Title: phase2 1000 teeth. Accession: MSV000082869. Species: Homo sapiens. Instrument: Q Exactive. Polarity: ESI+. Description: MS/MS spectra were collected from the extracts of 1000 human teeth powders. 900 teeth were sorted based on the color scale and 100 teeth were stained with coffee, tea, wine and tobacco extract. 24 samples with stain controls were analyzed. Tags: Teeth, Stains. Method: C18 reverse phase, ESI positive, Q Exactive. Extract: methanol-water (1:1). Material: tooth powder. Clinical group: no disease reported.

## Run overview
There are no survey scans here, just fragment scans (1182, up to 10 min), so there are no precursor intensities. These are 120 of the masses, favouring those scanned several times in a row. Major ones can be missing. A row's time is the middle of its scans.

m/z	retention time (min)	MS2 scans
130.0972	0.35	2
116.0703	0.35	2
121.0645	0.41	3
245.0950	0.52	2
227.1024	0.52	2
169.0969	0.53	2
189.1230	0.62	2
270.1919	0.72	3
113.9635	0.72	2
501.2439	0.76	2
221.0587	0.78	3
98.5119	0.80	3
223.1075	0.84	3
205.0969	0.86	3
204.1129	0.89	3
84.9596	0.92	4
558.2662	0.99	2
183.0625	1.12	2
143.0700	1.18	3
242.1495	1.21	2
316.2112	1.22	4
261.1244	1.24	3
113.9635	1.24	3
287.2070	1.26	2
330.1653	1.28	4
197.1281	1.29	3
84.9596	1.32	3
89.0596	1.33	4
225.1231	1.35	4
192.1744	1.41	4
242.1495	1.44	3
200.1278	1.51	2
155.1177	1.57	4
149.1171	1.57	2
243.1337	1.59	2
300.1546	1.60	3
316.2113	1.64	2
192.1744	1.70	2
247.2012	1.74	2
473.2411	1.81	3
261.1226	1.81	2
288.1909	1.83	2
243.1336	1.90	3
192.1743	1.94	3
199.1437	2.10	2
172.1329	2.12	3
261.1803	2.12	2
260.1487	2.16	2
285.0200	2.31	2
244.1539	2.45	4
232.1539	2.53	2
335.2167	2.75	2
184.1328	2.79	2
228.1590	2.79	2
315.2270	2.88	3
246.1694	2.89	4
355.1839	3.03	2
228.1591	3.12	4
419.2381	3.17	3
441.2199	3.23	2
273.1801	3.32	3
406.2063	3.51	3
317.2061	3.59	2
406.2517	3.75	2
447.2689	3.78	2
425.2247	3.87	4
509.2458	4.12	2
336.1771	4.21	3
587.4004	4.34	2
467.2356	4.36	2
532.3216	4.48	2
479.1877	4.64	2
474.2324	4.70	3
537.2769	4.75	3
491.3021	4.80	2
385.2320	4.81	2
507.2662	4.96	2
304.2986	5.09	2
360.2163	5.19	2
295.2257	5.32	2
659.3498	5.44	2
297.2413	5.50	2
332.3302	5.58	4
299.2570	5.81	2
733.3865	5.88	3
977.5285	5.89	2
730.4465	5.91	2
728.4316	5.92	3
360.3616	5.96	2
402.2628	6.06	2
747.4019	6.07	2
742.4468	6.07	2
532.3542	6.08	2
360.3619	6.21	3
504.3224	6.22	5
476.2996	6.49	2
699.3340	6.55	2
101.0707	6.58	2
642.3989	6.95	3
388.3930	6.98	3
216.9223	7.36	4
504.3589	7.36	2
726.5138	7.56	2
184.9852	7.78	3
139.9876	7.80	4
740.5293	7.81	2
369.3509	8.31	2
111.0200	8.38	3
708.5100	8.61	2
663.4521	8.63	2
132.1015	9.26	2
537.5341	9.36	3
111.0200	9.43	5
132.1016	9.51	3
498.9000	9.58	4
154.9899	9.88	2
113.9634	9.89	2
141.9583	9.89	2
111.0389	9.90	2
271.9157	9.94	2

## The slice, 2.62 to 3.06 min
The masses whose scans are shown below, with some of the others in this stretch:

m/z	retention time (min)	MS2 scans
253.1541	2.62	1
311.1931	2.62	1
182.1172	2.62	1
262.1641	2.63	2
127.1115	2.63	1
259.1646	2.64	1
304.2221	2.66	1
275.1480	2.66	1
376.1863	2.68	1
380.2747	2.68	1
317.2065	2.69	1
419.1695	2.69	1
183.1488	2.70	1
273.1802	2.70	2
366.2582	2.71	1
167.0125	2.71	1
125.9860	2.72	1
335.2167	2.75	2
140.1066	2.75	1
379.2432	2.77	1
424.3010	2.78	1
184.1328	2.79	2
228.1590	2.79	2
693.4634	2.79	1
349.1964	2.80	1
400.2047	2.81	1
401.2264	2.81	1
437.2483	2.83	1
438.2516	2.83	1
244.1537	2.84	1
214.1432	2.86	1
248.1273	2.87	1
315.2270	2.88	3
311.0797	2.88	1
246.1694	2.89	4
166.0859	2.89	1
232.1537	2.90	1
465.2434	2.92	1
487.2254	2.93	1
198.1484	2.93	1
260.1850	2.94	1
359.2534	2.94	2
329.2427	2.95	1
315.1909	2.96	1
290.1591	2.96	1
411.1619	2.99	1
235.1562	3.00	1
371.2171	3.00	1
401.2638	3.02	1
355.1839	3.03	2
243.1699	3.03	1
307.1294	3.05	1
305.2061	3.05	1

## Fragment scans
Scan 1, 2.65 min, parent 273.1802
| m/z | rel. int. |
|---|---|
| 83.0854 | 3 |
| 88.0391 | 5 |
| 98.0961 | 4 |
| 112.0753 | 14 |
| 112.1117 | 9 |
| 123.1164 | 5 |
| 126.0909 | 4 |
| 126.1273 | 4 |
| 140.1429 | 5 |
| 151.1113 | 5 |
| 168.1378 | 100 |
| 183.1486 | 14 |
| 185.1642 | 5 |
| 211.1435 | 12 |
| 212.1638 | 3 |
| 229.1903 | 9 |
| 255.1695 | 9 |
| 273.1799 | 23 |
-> Composition C13H25N2O4+; not identified further. Confidence 1.00.
Assigned peaks:
  88.0391 = C3H6NO2+ (C10H19NO2 lost)
  112.0753 = C6H10NO+ (C7H15NO3 lost)
  112.1117 = C7H14N+ (C6H11NO4 lost)
  123.1164 = C9H15+ (C4H10N2O4 lost)
  140.1429 = C9H18N+ (C4H7NO4 lost)
  151.1113 = C10H15O+ (C3H10N2O3 lost)
  168.1378 = C10H18NO+ (C3H7NO3 lost)
  183.1486 = C10H19N2O+ (C3H6O3 lost)
  185.1642 = C10H21N2O+ (C3H4O3 lost)
  211.1435 = C11H19N2O2+ (C2H6O2 lost)
  229.1903 = C12H25N2O2+ (CO2 lost)
  255.1695 = C13H23N2O3+ (H2O lost)
  273.1799 = C13H25N2O4+ (precursor)

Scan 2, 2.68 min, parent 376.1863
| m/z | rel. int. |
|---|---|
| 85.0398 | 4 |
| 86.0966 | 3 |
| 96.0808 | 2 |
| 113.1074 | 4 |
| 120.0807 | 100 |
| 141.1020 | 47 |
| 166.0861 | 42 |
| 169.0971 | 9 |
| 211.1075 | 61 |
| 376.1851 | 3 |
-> Ion C19H26N3O5+, likely [M+H]+ of C19H25N3O5; structure open. Confidence 0.98.
Assigned peaks:
  85.0398 = C3H5N2O+
  113.1074 = C6H13N2+
  120.0807 = C8H10N+
  141.1020 = C7H13N2O+
  166.0861 = C9H12NO2+
  169.0971 = C8H13N2O2+
  211.1075 = C10H15N2O3+ (C9H11NO2 lost)
  376.1851 = C19H26N3O5+ (precursor)
Candidates for C19H25N3O5 [M+H]+, with the chance of each:
  CC(C)CC1NC(=O)C(CC(=O)NC(Cc2ccccc2)C(=O)O)NC1=O (in silico) (22%)
  not listed (78%)

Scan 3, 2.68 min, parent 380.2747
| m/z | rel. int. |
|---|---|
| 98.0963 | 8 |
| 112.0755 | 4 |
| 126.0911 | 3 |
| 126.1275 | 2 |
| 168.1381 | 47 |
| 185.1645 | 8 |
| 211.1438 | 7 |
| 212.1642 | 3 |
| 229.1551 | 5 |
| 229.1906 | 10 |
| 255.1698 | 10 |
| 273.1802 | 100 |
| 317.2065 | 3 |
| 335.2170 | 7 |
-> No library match. No formula scored well. Small ions: 168.1381 C10H18NO+, 98.0963 C6H12N+.

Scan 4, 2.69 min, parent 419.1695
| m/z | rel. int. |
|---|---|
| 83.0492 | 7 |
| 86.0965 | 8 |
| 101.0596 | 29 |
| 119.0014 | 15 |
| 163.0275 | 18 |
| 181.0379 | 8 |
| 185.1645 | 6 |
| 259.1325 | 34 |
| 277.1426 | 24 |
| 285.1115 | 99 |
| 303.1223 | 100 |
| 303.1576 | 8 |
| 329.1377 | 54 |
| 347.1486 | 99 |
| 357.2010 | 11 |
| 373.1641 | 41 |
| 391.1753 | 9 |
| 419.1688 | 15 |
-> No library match. No formula scored well. Mass differences fit CH2O2 to 373.1641. Small ions: 101.0596 C5H9O2+, 86.0965 C5H12N+, 83.0492 C5H7O+.

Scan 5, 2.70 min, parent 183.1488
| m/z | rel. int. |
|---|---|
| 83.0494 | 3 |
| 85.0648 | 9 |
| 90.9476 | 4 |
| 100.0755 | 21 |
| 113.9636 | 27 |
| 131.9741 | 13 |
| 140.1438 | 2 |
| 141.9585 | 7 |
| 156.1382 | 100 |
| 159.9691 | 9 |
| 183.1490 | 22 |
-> Ion C10H19N2O+, likely [M+H]+ of C10H18N2O; structure open. Confidence 0.94.
Assigned peaks:
  85.0648 = C5H9O+ (C5H10N2 lost)
  100.0755 = C5H10NO+ (C5H9N lost)
  156.1382 = C9H18NO+ (HCN lost)
  183.1490 = C10H19N2O+ (precursor)

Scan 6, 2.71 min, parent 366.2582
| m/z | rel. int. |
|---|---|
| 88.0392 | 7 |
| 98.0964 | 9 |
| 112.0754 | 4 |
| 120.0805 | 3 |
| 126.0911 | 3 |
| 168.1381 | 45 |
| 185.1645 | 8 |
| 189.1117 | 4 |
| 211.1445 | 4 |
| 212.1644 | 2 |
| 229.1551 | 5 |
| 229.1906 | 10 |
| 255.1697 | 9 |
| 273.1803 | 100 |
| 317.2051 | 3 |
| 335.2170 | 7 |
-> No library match. No formula scored well. Small ions: 168.1381 C10H18NO+, 98.0964 C6H12N+, 88.0392 C3H6NO2+.

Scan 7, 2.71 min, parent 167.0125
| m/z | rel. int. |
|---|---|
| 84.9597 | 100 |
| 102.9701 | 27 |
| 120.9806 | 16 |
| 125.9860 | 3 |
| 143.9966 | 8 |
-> Reads as inorganic or metal-containing ion. Confidence 0.80.

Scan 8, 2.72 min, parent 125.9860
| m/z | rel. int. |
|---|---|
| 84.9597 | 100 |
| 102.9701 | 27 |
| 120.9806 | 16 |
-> Likely calcium adduct ion: CaC3H4NO2+. Confidence 0.65.

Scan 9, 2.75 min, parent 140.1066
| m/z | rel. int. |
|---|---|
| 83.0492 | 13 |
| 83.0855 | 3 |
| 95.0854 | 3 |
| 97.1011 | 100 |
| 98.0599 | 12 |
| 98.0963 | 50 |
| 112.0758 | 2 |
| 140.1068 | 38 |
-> Composition C8H14NO+; not identified further. Confidence 1.00.
Assigned peaks:
  83.0492 = C5H7O+ (C3H7N lost)
  97.1011 = C7H13+ (HNCO lost)
  98.0599 = C5H8NO+ (C3H6 lost)
  98.0963 = C6H12N+ (C2H2O lost)
  140.1068 = C8H14NO+ (precursor)

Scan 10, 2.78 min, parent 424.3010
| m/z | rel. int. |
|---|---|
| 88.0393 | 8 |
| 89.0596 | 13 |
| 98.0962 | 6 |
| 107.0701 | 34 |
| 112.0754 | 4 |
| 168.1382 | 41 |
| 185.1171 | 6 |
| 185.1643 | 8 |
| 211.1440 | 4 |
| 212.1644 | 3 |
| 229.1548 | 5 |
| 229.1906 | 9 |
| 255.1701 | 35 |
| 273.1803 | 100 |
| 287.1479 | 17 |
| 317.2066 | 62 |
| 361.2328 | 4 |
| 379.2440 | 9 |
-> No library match. No formula scored well. Small ions: 168.1382 C10H18NO+, 107.0701 C4H11O3+, 98.0962 C6H12N+, 89.0596 C4H9O2+, 88.0393 C3H6NO2+.

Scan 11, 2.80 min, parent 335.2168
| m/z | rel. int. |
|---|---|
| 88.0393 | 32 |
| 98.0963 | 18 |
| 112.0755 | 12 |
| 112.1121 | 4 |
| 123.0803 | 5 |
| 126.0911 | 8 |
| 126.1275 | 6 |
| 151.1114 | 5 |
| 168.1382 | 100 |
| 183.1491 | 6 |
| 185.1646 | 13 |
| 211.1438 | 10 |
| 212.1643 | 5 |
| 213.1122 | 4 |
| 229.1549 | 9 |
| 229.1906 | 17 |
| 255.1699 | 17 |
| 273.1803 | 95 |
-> Ion C15H31N2O6+, likely [M+H]+ of C15H30N2O6; structure open. Confidence 0.99.
Assigned peaks:
  88.0393 = C3H6NO2+
  98.0963 = C6H12N+
  112.0755 = C6H10NO+
  123.0803 = C8H11O+
  126.0911 = C7H12NO+
  126.1275 = C8H16N+
  151.1114 = C10H15O+
  168.1382 = C10H18NO+ (C5H13NO5 lost)
  183.1491 = C10H19N2O+ (C5H12O5 lost)
  185.1646 = C10H21N2O+ (C5H10O5 lost)
  212.1643 = C12H22NO2+ (C3H9NO4 lost)
  229.1549 = C11H21N2O3+ (C4H10O3 lost)
  229.1906 = C12H25N2O2+ (C3H6O4 lost)
  255.1699 = C13H23N2O3+
  273.1803 = C13H25N2O4+ (C2H6O2 lost)
Candidates for C15H30N2O6 [M+H]+, with the chance of each:
  CC(CCNC(=O)OCCO)CC(C)(C)CNC(=O)OCCO (19%)
  CC(CNC(=O)OCCO)CC(C)(C)CCNC(=O)OCCO (11%)
  O=C(NCCCCCCCCCNC(=O)OCCO)OCCO (in silico) (4%)
  not listed (66%)

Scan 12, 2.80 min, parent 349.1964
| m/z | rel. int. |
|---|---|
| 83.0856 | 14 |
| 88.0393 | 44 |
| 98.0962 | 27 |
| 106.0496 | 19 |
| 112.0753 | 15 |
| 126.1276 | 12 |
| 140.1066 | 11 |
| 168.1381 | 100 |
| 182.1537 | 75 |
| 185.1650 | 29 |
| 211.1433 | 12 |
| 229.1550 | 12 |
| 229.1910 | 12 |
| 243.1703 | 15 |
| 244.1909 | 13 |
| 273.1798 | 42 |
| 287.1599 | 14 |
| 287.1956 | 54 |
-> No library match. Candidate ion formulas, none certain: C15H29N2O7+ 0.71. If C15H29N2O7+: assigned product ions: 287.1956 C14H27N2O4+, 287.1599 C13H23N2O5+, 273.1798 C13H25N2O4+, 244.1909 C13H26NO3+, 243.1703 C12H23N2O3+, 229.1910 C12H25N2O2+, 229.1550 C11H21N2O3+, 211.1433 C11H19N2O2+, 185.1650 C10H21N2O+, 182.1537 C11H20NO+, 168.1381 C10H18NO+, 140.1066 C8H14NO+, 126.1276 C8H16N+, 112.0753 C6H10NO+, 106.0496 C3H8NO3+, 98.0962 C6H12N+, 88.0393 C3H6NO2+, 83.0856 C6H11+.

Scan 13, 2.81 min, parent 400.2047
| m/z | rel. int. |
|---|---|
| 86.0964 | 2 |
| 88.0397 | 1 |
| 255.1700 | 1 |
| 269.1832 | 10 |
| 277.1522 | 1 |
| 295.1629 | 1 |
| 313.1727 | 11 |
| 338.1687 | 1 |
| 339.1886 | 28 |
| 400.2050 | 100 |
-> Ion formula probably C16H31N3NaO7+. This ion alone may not settle the call. Confidence 0.76.
Assigned peaks:
  86.0964 = C5H12N+
  269.1832 = C12H26N2NaO3+ (C4H5NO4 lost)
  277.1522 = C13H22N2NaO3+ (C3H9NO4 lost)
  313.1727 = C13H26N2NaO5+ (C3H5NO2 lost)
  339.1886 = C15H28N2NaO5+ (CH3NO2 lost)
  400.2050 = C16H31N3NaO7+ (precursor)

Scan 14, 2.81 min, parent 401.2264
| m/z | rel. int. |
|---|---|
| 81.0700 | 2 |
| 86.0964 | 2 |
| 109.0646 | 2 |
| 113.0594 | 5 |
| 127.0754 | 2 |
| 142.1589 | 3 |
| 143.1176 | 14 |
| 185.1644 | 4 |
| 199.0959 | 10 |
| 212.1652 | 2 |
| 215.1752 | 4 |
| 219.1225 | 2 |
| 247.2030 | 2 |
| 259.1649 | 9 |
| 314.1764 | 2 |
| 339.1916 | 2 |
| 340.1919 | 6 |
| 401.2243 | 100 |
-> Ion formula probably C17H34N2NaO7+. This ion alone may not settle the call. Confidence 0.66.
Assigned peaks:
  81.0700 = C6H9+
  86.0964 = C5H12N+
  109.0646 = C7H9O+
  113.0594 = C6H9O2+
  127.0754 = C7H11O2+
  142.1589 = C9H20N+
  143.1176 = C7H15N2O+
  185.1644 = C10H21N2O+
  199.0959 = C10H15O4+
  215.1752 = C11H23N2O2+ (C6H11NaO5 lost)
  219.1225 = C10H19O5+ (C7H15N2NaO2 lost)
  247.2030 = C15H28NaO+ (C2H6N2O6 lost)
  259.1649 = C12H23N2O4+ (C5H11NaO3 lost)
  401.2243 = C17H34N2NaO7+ (precursor)

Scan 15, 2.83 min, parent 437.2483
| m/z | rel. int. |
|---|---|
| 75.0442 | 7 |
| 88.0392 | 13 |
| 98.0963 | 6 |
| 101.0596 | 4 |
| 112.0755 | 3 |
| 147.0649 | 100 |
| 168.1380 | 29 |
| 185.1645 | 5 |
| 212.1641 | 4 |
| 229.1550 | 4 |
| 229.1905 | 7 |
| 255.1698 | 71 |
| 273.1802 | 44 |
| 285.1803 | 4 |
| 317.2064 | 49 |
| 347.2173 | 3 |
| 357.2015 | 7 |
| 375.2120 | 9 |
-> Ion C19H37N2O9+, likely [M+H]+ of C19H36N2O9; structure open. Confidence 0.94.
Assigned peaks:
  75.0442 = C3H7O2+
  88.0392 = C3H6NO2+
  98.0963 = C6H12N+
  101.0596 = C5H9O2+
  147.0649 = C6H11O4+
  168.1380 = C10H18NO+
  185.1645 = C10H21N2O+
  212.1641 = C12H22NO2+
  229.1905 = C12H25N2O2+
  255.1698 = C13H23N2O3+ (C6H14O6 lost)
  273.1802 = C13H25N2O4+ (C6H12O5 lost)
  317.2064 = C15H29N2O5+ (C4H8O4 lost)
  357.2015 = C17H29N2O6+
  375.2120 = C17H31N2O7+ (C2H6O2 lost)

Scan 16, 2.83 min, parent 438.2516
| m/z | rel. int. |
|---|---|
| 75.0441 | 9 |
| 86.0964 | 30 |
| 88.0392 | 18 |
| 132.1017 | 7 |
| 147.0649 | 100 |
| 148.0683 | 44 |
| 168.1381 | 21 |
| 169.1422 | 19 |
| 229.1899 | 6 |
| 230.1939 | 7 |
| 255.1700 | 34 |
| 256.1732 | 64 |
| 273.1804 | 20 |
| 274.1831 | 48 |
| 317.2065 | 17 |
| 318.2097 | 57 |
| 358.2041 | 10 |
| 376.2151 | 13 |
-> Ion formula probably C19H37N2O9+. What was isolated is the M+1 isotope of that ion.

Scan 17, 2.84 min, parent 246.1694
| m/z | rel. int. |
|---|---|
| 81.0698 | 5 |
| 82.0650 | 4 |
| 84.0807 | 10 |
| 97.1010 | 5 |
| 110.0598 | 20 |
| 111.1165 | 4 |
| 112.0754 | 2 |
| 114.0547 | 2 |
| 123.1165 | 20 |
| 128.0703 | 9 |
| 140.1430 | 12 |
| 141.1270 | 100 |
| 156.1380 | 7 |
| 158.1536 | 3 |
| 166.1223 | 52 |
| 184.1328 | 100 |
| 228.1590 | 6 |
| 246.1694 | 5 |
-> Composition C12H24NO4+; not identified further. Confidence 1.00.
Assigned peaks:
  81.0698 = C6H9+ (C6H15NO4 lost)
  82.0650 = C5H8N+ (C7H16O4 lost)
  84.0807 = C5H10N+ (C7H14O4 lost)
  97.1010 = C7H13+ (C5H11NO4 lost)
  110.0598 = C6H8NO+
  123.1165 = C9H15+ (C3H9NO4 lost)
  128.0703 = C6H10NO2+ (C6H14O2 lost)
  140.1430 = C9H18N+ (C3H6O4 lost)
  141.1270 = C9H17O+ (C3H7NO3 lost)
  156.1380 = C9H18NO+ (C3H6O3 lost)
  166.1223 = C10H16NO+
  184.1328 = C10H18NO2+ (C2H6O2 lost)
  228.1590 = C12H22NO3+ (H2O lost)
  246.1694 = C12H24NO4+ (precursor)

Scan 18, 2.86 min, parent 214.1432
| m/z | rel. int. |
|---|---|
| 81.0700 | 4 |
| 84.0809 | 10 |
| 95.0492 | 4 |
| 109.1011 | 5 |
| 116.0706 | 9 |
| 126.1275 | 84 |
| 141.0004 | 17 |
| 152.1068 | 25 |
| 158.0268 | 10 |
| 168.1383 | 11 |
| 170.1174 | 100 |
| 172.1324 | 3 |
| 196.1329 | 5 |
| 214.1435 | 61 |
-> Composition C11H20NO3+; not identified further. Confidence 1.00.
Assigned peaks:
  84.0809 = C5H10N+ (C6H10O3 lost)
  95.0492 = C6H7O+ (C5H13NO2 lost)
  109.1011 = C8H13+ (C3H7NO3 lost)
  116.0706 = C5H10NO2+ (C6H10O lost)
  126.1275 = C8H16N+ (C3H4O3 lost)
  152.1068 = C9H14NO+ (C2H6O2 lost)
  168.1383 = C10H18NO+ (CH2O2 lost)
  170.1174 = C9H16NO2+ (C2H4O lost)
  196.1329 = C11H18NO2+ (H2O lost)
  214.1435 = C11H20NO3+ (precursor)

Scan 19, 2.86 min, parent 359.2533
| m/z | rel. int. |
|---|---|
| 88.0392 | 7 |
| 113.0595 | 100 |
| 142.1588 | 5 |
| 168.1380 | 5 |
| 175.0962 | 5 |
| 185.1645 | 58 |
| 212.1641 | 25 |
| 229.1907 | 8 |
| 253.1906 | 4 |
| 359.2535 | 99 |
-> Ion C18H35N2O5+, likely [M+H]+ of C18H34N2O5; structure open. Confidence 0.91.
Assigned peaks:
  88.0392 = C3H6NO2+
  113.0595 = C6H9O2+
  142.1588 = C9H20N+
  168.1380 = C10H18NO+ (C8H17NO4 lost)
  175.0962 = C8H15O4+ (C10H20N2O lost)
  185.1645 = C10H21N2O+ (C8H14O4 lost)
  212.1641 = C12H22NO2+ (C6H13NO3 lost)
  229.1907 = C12H25N2O2+ (C6H10O3 lost)
  253.1906 = C14H25N2O2+ (C4H10O3 lost)
  359.2535 = C18H35N2O5+ (precursor)

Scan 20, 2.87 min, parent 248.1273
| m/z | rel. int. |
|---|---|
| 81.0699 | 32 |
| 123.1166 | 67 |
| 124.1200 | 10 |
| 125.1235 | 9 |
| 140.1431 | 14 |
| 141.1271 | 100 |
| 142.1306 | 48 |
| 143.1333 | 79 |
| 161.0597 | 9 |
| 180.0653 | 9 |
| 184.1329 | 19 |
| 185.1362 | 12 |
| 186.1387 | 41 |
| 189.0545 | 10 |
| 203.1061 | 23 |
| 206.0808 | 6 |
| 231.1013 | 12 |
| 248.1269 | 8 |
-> Ion formula probably C14H18NO3+.

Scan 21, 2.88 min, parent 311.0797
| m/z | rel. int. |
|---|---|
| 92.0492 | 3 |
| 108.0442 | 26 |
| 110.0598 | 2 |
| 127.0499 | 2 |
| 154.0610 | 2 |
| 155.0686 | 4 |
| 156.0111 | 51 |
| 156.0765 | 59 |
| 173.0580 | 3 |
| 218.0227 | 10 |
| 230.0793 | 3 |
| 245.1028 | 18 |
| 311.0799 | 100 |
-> Sulfadimethoxine, C12H14N4O4S, [M+H]+, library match (level 2). SMILES COc1cc(NS(=O)(=O)c2ccc(N)cc2)nc(OC)n1.
Assigned peaks:
  92.0492 = C6H6N+ (piece *c1ccc(N)cc1)
  108.0442 = C6H6NO+
  110.0598 = C6H8NO+
  127.0499 = C5H7N2O2+ (C7H8N2O2S lost)
  154.0610 = C6H8N3O2+ (piece *Nc1cc(OC)nc(OC)n1)
  156.0111 = C6H6NO2S+ (piece *S(=O)(=O)c1ccc(N)cc1)
  156.0765 = C6H10N3O2+ (piece *Nc1cc(OC)nc(OC)n1)
  218.0227 = C6H8N3O4S+ (piece *S(=O)(=O)Nc1cc(OC)nc(OC)n1)
  245.1028 = C12H13N4O2+ (H2O2S lost)
  311.0799 = C12H15N4O4S+ (precursor)

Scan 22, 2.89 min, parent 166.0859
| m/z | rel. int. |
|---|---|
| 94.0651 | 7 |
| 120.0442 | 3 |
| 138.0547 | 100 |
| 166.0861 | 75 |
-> Tentatively benzocaine, CCOC(=O)c1ccc(N)cc1 (C9H11NO2, [M+H]+). Confidence 0.67.
Assigned peaks:
  94.0651 = C6H8N+ (C3H4O2 lost)
  138.0547 = C7H8NO2+ (C2H4 lost)
  166.0861 = C9H12NO2+ (precursor)
Candidates for C9H11NO2 [M+H]+, with the chance of each:
  benzocaine, CCOC(=O)c1ccc(N)cc1 (67%)
  Ethyl 3-aminobenzoate, CCOC(=O)c1cccc(N)c1 (10%)
  not listed (23%)

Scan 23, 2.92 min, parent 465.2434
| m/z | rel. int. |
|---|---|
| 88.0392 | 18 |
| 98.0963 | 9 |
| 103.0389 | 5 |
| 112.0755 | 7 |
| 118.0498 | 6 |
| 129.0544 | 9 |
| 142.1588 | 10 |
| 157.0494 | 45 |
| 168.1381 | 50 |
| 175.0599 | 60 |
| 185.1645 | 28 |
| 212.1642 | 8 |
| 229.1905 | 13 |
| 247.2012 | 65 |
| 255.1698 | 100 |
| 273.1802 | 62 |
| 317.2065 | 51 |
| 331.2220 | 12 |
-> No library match. Candidate ion formulas, none certain: C20H37N2O10+ 0.69. If C20H37N2O10+: fragment formulas: 331.2220 C16H31N2O5+, 317.2065 C15H29N2O5+, 273.1802 C13H25N2O4+, 255.1698 C13H23N2O3+, 247.2012 C12H27N2O3+, 229.1905 C12H25N2O2+, 212.1642 C12H22NO2+, 185.1645 C10H21N2O+, 175.0599 C7H11O5+, 168.1381 C10H18NO+, 157.0494 C7H9O4+, 142.1588 C9H20N+, 129.0544 C6H9O3+, 118.0498 C4H8NO3+, 112.0755 C6H10NO+, 103.0389 C4H7O3+, 98.0963 C6H12N+, 88.0392 C3H6NO2+.

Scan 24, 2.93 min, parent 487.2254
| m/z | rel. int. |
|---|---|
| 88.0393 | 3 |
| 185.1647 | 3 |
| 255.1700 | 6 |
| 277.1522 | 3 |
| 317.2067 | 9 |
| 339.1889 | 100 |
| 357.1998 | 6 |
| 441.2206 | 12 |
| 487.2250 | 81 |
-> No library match. Candidate ion formulas, none certain: C20H36N2NaO10+ 0.62. If right, neutral C20H36N2O10, [M+Na]+. If C20H36N2NaO10+: assigned ions: 441.2206 C19H34N2NaO8+, 357.1998 C15H30N2NaO6+, 339.1889 C15H28N2NaO5+, 317.2067 C15H29N2O5+, 255.1700 C13H23N2O3+. Mass differences fit CH2O2 to 441.2206.

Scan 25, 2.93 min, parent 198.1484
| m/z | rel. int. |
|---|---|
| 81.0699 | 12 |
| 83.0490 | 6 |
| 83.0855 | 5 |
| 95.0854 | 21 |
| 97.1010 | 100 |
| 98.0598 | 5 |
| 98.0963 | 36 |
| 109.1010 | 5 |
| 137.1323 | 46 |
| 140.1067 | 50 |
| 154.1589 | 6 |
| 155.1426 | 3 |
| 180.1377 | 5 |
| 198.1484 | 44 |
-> Composition C11H20NO2+; not identified further. Confidence 0.99.
Assigned peaks:
  81.0699 = C6H9+ (C5H11NO2 lost)
  83.0490 = C5H7O+ (C6H13NO lost)
  83.0855 = C6H11+ (C5H9NO2 lost)
  95.0854 = C7H11+ (C4H9NO2 lost)
  97.1010 = C7H13+ (C4H7NO2 lost)
  98.0598 = C5H8NO+ (C6H12O lost)
  98.0963 = C6H12N+ (C5H8O2 lost)
  109.1010 = C8H13+ (C3H7NO2 lost)
  137.1323 = C10H17+ (CH3NO2 lost)
  140.1067 = C8H14NO+ (C3H6O lost)
  154.1589 = C10H20N+ (CO2 lost)
  180.1377 = C11H18NO+ (H2O lost)
  198.1484 = C11H20NO2+ (precursor)

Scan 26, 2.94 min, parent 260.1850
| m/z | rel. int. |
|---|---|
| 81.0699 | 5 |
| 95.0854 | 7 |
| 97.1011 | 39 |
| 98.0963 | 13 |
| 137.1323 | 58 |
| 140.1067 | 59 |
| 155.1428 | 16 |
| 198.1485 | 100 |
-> Composition C13H26NO4+; not identified further. Confidence 0.99.
Assigned peaks:
  81.0699 = C6H9+ (C7H17NO4 lost)
  95.0854 = C7H11+ (C6H15NO4 lost)
  97.1011 = C7H13+ (C6H13NO4 lost)
  98.0963 = C6H12N+ (C7H14O4 lost)
  137.1323 = C10H17+ (C3H9NO4 lost)
  140.1067 = C8H14NO+ (C5H12O3 lost)
  155.1428 = C10H19O+ (C3H7NO3 lost)
  198.1485 = C11H20NO2+ (C2H6O2 lost)

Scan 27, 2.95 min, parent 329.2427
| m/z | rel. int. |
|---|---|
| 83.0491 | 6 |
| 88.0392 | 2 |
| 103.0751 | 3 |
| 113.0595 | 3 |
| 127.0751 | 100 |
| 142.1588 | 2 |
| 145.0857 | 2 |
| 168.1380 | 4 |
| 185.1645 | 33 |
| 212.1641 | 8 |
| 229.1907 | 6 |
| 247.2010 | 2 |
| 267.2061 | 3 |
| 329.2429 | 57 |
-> Ion formula probably C17H33N2O4+. Confidence 0.85.
Assigned peaks:
  83.0491 = C5H7O+
  127.0751 = C7H11O2+
  185.1645 = C10H21N2O+ (C7H12O3 lost)
  212.1641 = C12H22NO2+ (C5H11NO2 lost)
  229.1907 = C12H25N2O2+ (C5H8O2 lost)
  329.2429 = C17H33N2O4+ (precursor)

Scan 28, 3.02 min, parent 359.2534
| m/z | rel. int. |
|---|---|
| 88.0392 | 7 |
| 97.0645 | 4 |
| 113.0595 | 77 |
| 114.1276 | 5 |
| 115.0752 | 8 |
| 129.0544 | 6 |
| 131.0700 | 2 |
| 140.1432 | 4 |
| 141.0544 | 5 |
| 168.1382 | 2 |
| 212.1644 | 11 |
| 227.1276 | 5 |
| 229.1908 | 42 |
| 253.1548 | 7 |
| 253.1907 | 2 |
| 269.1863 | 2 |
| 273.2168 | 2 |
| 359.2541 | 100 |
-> Ion formula probably C18H35N2O5+. Confidence 0.65.
Assigned peaks:
  88.0392 = C3H6NO2+
  97.0645 = C6H9O+
  113.0595 = C6H9O2+
  114.1276 = C7H16N+
  115.0752 = C6H11O2+
  129.0544 = C6H9O3+
  140.1432 = C9H18N+
  141.0544 = C7H9O3+
  212.1644 = C12H22NO2+ (C6H13NO3 lost)
  227.1276 = C12H19O4+ (C6H16N2O lost)
  229.1908 = C12H25N2O2+ (C6H10O3 lost)
  359.2541 = C18H35N2O5+ (precursor)

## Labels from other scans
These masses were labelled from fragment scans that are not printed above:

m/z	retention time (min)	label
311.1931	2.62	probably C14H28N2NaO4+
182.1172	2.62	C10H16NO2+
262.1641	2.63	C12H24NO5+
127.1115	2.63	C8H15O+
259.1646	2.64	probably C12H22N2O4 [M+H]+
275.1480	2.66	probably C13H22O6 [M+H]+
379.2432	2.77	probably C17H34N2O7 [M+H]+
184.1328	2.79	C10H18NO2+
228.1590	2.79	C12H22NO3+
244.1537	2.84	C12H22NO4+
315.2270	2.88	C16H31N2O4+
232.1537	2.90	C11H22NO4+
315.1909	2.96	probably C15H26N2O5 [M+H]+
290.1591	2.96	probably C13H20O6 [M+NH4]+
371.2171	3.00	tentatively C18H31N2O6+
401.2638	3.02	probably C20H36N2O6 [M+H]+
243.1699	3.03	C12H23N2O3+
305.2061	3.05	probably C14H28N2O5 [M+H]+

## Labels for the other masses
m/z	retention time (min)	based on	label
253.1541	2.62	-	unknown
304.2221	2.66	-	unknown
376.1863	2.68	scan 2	probably C19H25N3O5 [M+H]+
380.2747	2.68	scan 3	unknown
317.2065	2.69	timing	probably [M+H-H2O]+ of the molecule that gives 335.2167 (C15H30N2O6)
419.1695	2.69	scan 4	unknown
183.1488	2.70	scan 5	probably C10H18N2O [M+H]+
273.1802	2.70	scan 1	C13H25N2O4+
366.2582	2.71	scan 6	unknown
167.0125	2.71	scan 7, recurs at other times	probably an inorganic or metal-containing ion (perhaps background, or a peak's tail)
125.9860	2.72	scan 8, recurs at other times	probably a calcium adduct ion (perhaps background, or a peak's tail)
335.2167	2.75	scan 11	probably C15H30N2O6 [M+H]+
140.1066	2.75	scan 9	C8H14NO+
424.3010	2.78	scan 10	unknown
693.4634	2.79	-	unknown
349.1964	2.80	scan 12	unknown
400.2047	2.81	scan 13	tentatively C16H31N3NaO7+
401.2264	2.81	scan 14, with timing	probably [M+Na]+ of the molecule that gives 379.2432 (C17H34N2O7)
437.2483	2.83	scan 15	probably C19H36N2O9 [M+H]+
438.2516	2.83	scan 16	perhaps an isotope peak of C19H37N2O9+
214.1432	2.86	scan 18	C11H20NO3+
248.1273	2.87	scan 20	tentatively C14H18NO3+
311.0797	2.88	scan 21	putatively Sulfadimethoxine, C12H14N4O4S [M+H]+, often an added standard
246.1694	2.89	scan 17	C12H24NO4+
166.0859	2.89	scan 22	tentatively benzocaine, C9H11NO2 [M+H]+
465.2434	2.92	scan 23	unknown
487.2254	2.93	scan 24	unknown
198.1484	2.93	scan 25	C11H20NO2+
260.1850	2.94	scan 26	C13H26NO4+
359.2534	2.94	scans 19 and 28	probably C18H34N2O5 [M+H]+
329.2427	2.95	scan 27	tentatively C17H33N2O4+
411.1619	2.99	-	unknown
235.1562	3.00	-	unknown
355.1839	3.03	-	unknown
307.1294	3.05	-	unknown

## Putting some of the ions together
- At 2.75 min, 2 masses probably come from one molecule, C15H30N2O6: 335.2167 [M+H]+ and 317.2065 [M+H-H2O]+.
- At 2.77 min, 2 masses probably come from one molecule, C17H34N2O7: 379.2432 [M+H]+ and 401.2264 [M+Na]+.